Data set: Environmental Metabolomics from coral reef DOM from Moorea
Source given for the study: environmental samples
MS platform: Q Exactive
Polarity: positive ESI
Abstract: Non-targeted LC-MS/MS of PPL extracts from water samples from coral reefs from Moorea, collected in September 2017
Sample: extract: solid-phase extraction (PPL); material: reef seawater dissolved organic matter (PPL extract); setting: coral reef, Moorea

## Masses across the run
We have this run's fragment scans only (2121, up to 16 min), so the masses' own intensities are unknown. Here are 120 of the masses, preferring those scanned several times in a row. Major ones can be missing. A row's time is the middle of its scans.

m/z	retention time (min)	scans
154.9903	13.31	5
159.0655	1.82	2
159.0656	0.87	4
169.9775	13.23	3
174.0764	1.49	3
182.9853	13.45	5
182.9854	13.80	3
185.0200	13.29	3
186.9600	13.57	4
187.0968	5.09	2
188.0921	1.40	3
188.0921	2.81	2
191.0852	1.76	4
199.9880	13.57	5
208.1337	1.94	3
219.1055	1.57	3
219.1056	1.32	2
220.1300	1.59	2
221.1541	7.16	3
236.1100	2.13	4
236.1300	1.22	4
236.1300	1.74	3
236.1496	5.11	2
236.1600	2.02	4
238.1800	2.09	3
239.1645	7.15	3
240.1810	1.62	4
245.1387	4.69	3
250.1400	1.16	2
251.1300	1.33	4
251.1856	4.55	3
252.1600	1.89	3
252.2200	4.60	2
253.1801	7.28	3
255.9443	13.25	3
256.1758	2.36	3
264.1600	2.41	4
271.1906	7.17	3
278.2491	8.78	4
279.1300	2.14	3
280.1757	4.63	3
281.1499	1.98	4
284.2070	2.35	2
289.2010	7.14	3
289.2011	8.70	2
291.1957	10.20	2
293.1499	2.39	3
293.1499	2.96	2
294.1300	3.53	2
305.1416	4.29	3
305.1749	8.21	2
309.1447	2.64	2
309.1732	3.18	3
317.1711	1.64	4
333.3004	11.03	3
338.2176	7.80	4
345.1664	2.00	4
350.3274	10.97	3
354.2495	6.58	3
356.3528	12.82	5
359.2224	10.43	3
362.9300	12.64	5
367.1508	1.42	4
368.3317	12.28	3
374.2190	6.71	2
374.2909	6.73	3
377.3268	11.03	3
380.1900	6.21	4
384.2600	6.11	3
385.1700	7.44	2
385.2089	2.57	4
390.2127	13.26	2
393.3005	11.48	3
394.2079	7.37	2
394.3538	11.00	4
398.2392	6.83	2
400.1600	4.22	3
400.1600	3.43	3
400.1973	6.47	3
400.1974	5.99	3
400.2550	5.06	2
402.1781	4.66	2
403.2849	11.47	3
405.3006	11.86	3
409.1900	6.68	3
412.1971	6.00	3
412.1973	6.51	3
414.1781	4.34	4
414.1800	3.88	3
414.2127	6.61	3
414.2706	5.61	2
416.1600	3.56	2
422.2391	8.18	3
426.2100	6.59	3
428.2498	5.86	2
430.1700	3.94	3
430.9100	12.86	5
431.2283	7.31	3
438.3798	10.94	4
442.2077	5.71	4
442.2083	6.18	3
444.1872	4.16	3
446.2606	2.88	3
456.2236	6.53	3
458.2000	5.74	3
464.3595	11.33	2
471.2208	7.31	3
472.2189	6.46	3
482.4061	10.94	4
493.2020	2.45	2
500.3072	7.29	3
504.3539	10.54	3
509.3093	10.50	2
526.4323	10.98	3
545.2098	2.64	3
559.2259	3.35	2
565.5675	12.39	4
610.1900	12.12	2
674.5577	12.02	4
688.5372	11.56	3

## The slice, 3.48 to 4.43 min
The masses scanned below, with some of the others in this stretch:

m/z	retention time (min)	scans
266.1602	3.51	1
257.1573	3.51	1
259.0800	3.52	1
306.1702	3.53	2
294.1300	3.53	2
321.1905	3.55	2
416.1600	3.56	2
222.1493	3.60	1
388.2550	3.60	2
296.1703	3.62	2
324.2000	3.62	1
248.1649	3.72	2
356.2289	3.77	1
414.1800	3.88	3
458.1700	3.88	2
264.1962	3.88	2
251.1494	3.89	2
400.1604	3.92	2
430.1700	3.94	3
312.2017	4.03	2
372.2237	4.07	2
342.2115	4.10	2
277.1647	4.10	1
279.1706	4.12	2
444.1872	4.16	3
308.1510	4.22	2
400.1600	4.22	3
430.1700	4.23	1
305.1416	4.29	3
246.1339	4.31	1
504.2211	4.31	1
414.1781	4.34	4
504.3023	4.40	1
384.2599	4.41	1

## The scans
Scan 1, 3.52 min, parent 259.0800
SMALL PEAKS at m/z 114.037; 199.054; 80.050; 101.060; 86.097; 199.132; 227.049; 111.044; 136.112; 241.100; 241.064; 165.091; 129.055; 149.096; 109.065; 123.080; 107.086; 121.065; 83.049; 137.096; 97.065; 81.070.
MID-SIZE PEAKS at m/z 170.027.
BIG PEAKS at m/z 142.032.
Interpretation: Best ion formula, uncertain: C9H16NaO7+. This ion alone may not settle the call. Some main peaks are unassigned, so the spectrum may be mixed.

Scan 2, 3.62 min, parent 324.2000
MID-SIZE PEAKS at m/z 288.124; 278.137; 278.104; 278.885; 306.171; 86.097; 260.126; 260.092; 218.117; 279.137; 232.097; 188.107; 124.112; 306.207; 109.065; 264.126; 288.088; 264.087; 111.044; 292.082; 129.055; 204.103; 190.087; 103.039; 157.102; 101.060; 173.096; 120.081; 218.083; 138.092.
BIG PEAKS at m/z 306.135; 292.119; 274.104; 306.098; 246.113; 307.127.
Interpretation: By mass alone: 138.092 C8H12NO+, 124.112 C8H14N+, 120.081 C8H10N+, 111.044 C6H7O2+, 109.065 C7H9O+, 103.039 C4H7O3+, 101.060 C5H9O2+, 86.097 C5H12N+.

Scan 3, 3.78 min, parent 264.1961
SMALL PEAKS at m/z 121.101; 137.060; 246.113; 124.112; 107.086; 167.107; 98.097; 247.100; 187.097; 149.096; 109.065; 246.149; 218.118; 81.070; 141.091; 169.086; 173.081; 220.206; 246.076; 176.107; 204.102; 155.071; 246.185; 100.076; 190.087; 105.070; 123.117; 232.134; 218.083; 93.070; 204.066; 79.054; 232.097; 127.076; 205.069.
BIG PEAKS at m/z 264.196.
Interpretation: Ion C16H26NO2+, likely [M+H]+ of C16H25NO2; structure open.
Peaks:
  m/z 264.196 C16H26NO2+ precursor
  m/z 246.185 C16H24NO+ (H2O lost)
  m/z 220.206 C15H26N+ (CO2 lost)
  m/z 176.107 C11H14NO+ (C5H12O lost)
  m/z 167.107 C10H15O2+ (C6H11N lost)
  m/z 149.096 C10H13O+
  m/z 141.091 C8H13O2+
  m/z 137.060 C8H9O2+
  m/z 127.076 C7H11O2+
  m/z 124.112 C8H14N+
  m/z 123.117 C9H15+
  m/z 121.101 C9H13+
  m/z 109.065 C7H9O+
  m/z 107.086 C8H11+
  m/z 105.070 C8H9+
  m/z 100.076 C5H10NO+
  m/z 98.097 C6H12N+
  m/z 93.070 C7H9+
  m/z 81.070 C6H9+
  m/z 79.054 C6H7+

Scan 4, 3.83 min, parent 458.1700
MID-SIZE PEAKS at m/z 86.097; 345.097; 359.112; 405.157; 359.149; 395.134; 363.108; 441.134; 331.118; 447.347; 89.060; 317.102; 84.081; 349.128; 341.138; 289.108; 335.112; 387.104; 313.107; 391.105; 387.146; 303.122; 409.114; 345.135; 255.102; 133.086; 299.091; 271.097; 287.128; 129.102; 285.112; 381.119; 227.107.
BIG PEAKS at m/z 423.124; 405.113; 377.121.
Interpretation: By mass alone: 133.086 C6H13O3+, 129.102 C6H13N2O+, 89.060 C4H9O2+, 86.097 C5H12N+, 84.081 C5H10N+.

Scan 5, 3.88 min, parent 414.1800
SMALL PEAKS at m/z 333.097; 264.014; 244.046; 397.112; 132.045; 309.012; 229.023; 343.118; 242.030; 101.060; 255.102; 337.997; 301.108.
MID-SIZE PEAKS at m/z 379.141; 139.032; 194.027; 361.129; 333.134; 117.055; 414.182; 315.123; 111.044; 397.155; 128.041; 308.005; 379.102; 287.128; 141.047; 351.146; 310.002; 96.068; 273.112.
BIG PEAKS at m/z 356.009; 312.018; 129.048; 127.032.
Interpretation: Likely metal adduct ion. A better scan would help confirm this.

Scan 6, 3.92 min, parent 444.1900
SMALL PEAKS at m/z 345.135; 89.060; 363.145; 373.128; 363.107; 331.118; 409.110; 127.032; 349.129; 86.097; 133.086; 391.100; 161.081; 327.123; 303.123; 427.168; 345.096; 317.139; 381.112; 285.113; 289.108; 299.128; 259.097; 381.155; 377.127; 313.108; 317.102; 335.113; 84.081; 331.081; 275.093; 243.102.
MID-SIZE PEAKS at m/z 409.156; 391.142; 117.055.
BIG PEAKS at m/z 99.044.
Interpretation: Candidate ion formulas, none certain: C19H31N3O7P+ 0.21. By mass alone: 161.081 C7H13O4+, 133.086 C6H13O3+, 117.055 C5H9O3+, 99.044 C5H7O2+, 89.060 C4H9O2+, 86.097 C5H12N+, 84.081 C5H10N+.

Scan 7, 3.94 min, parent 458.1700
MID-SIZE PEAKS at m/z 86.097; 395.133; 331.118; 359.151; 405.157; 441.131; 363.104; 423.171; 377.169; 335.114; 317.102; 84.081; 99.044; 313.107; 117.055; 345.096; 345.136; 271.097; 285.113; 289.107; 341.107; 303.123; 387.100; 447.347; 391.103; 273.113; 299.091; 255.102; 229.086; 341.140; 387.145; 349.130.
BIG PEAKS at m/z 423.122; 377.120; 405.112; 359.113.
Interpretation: By mass alone: 117.055 C5H9O3+, 99.044 C5H7O2+, 86.097 C5H12N+, 84.081 C5H10N+.

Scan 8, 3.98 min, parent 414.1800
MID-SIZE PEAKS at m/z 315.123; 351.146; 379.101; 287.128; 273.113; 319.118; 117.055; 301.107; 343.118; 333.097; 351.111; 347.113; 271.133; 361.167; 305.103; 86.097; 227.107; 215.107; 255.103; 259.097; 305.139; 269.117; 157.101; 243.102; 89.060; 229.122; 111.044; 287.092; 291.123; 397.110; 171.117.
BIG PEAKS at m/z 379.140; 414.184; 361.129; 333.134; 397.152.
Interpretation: Likely metal adduct ion.

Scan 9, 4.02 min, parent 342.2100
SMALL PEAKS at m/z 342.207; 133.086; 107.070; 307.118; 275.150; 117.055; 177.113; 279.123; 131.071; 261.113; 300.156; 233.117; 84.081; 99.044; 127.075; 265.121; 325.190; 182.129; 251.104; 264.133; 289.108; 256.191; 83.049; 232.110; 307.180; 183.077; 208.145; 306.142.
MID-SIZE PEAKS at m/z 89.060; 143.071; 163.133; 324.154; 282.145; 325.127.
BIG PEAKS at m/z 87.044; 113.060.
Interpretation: By mass alone: 163.133 C8H19O3+, 143.071 C7H11O3+, 133.086 C6H13O3+, 131.071 C6H11O3+, 127.075 C7H11O2+, 117.055 C5H9O3+, 113.060 C6H9O2+, 107.070 C4H11O3+, 99.044 C5H7O2+, 89.060 C4H9O2+, 87.044 C4H7O2+, 84.081 C5H10N+.

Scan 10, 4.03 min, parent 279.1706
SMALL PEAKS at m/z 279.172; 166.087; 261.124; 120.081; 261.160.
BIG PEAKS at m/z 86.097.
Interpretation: Tentatively H-Leu-Phe-OH, CC(C)CC(N)C(=O)NC(Cc1ccccc1)C(=O)O or a related isomer (C15H22N2O3, [M+H]+). Likely class: Carboxylic acids and derivatives.
Chance of each structure for C15H22N2O3 [M+H]+:
  H-Leu-Phe-OH, CC(C)CC(N)C(=O)NC(Cc1ccccc1)C(=O)O, p=0.22
  H-Ile-Phe, CCC(C)C(N)C(=O)NC(Cc1ccccc1)C(=O)O, p=0.07
  something else, p=0.71
Peaks:
  m/z 279.172 C15H23N2O3+ precursor
  m/z 166.087 C9H12NO2+
  m/z 120.081 C8H10N+
  m/z 86.097 C5H12N+

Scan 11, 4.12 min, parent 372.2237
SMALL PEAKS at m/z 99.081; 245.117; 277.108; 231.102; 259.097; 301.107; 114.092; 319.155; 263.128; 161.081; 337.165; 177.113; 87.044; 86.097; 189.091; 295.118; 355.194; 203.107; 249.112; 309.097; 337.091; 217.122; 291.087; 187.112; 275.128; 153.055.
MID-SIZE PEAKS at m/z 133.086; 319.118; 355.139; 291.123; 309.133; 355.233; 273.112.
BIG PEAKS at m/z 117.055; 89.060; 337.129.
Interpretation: By mass alone: 161.081 C7H13O4+, 153.055 C8H9O3+, 133.086 C6H13O3+, 117.055 C5H9O3+, 114.092 C6H12NO+, 99.081 C6H11O+, 89.060 C4H9O2+, 87.044 C4H7O2+, 86.097 C5H12N+.

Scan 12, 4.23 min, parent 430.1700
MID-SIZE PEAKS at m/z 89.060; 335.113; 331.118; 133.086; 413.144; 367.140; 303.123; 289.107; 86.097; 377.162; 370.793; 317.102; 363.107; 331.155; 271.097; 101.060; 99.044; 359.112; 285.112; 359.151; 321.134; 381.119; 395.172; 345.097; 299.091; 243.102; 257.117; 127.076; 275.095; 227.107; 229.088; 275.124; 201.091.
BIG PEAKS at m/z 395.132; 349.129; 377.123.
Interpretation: The ion is C19H28NO10+.
Peaks:
  m/z 413.144 C19H25O10+ (NH3 lost)
  m/z 381.119 C18H21O9+
  m/z 377.123 C19H21O8+ (2 H2O + NH3 lost)
  m/z 367.140 C18H23O8+ (CH5NO2 lost)
  m/z 363.107 C18H19O8+
  m/z 349.129 C18H21O7+
  m/z 345.097 C18H17O7+
  m/z 335.113 C17H19O7+
  m/z 331.118 C18H19O6+
  m/z 321.134 C17H21O6+
  m/z 317.102 C17H17O6+
  m/z 303.123 C17H19O5+
  m/z 299.091 C17H15O5+
  m/z 289.107 C16H17O5+
  m/z 285.112 C17H17O4+
  m/z 271.097 C16H15O4+
  m/z 257.117 C16H17O3+
  m/z 227.107 C15H15O2+
  m/z 201.091 C13H13O2+
  m/z 133.086 C6H13O3+
  m/z 127.076 C7H11O2+
  m/z 101.060 C5H9O2+
  m/z 99.044 C5H7O2+
  m/z 89.060 C4H9O2+

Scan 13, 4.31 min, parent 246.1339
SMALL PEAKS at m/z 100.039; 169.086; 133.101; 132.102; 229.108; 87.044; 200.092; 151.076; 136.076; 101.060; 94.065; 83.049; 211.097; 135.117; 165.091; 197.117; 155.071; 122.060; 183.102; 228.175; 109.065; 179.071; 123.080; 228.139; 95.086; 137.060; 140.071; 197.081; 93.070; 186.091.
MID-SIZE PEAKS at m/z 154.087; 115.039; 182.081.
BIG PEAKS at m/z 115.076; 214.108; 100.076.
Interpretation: Ion C11H20NO5+, likely [M+H]+ of C11H19NO5; structure open.
Peaks:
  m/z 229.108 C11H17O5+ (NH3 lost)
  m/z 214.108 C10H16NO4+ (CH4O lost)
  m/z 211.097 C11H15O4+ (H2O + NH3 lost)
  m/z 200.092 C9H14NO4+ (C2H6O lost)
  m/z 182.081 C9H12NO3+
  m/z 169.086 C9H13O3+ (C2H7NO2 lost)
  m/z 165.091 C10H13O2+
  m/z 154.087 C8H12NO2+ (C3H8O3 lost)
  m/z 151.076 C9H11O2+
  m/z 136.076 C8H10NO+
  m/z 135.117 C10H15+
  m/z 133.101 C10H13+
  m/z 132.102 C6H14NO2+
  m/z 115.076 C6H11O2+
  m/z 115.039 C5H7O3+
  m/z 101.060 C5H9O2+
  m/z 100.076 C5H10NO+
  m/z 100.039 C4H6NO2+
  m/z 94.065 C6H8N+
  m/z 87.044 C4H7O2+
  m/z 83.049 C5H7O+

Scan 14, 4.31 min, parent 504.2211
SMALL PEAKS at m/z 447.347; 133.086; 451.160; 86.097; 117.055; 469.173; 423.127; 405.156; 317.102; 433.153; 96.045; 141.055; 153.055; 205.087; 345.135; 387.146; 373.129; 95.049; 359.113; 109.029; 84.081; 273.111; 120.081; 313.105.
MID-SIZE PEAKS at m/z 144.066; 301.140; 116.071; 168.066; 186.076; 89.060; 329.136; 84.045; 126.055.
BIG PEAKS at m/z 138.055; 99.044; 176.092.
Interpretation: The ion is C21H34N3O11+.
Peaks:
  m/z 373.129 C20H21O7+
  m/z 359.113 C19H19O7+
  m/z 345.135 C19H21O6+
  m/z 329.136 C14H21N2O7+
  m/z 301.140 C13H21N2O6+
  m/z 205.087 C12H13O3+
  m/z 186.076 C8H12NO4+
  m/z 176.092 C7H14NO4+
  m/z 168.066 C8H10NO3+
  m/z 153.055 C8H9O3+
  m/z 144.066 C6H10NO3+
  m/z 141.055 C7H9O3+
  m/z 138.055 C7H8NO2+
  m/z 133.086 C6H13O3+
  m/z 126.055 C6H8NO2+
  m/z 120.081 C8H10N+
  m/z 117.055 C5H9O3+
  m/z 116.071 C5H10NO2+
  m/z 109.029 C6H5O2+
  m/z 99.044 C5H7O2+
  m/z 96.045 C5H6NO+
  m/z 95.049 C6H7O+
  m/z 89.060 C4H9O2+
  m/z 86.097 C5H12N+
  m/z 84.081 C5H10N+
  m/z 84.045 C4H6NO+

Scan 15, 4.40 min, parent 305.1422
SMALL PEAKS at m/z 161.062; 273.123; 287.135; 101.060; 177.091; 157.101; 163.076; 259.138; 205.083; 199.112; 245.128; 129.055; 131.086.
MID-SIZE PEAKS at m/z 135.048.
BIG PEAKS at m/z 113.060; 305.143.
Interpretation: Best ion formula, uncertain: C14H25O5S+.
Peaks:
  m/z 305.143 C14H25O5S+ precursor
  m/z 161.062 C7H13O2S+
  m/z 135.048 C5H11O2S+
  m/z 113.060 C6H9O2+

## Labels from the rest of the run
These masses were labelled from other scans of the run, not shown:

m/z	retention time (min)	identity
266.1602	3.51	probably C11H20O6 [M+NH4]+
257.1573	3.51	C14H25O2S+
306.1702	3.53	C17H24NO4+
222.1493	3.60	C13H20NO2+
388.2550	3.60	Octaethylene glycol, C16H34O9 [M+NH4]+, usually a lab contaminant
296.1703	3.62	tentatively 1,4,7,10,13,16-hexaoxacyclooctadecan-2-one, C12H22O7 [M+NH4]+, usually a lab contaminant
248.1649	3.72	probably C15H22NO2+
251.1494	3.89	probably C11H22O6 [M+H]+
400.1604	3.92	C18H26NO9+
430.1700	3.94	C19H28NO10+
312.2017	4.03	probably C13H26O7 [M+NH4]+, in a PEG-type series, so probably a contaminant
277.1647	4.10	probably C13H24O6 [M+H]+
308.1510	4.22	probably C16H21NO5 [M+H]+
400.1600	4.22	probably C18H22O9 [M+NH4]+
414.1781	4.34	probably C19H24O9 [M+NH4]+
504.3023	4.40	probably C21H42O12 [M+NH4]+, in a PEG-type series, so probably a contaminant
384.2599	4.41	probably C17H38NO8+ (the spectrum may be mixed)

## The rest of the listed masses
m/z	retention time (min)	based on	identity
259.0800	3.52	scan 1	tentatively C9H16NaO7+ (the spectrum may be mixed)
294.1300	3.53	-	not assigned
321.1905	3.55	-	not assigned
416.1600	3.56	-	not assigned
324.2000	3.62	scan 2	not assigned
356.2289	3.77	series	probably a PEG-type polymer or detergent, in a series with steps of C2H4O
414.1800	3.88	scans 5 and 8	probably a metal adduct ion
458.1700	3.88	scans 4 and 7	not assigned
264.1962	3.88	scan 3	probably C16H25NO2 [M+H]+
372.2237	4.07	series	probably a PEG-type polymer or detergent, in a series with steps of C2H4O
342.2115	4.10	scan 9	not assigned
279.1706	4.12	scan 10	tentatively H-Leu-Phe-OH or an isomer, C15H22N2O3 [M+H]+
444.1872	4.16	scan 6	not assigned
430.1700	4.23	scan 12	C19H28NO10+
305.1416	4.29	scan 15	tentatively C14H25O5S+
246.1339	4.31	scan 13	probably C11H19NO5 [M+H]+
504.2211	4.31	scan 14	C21H34N3O11+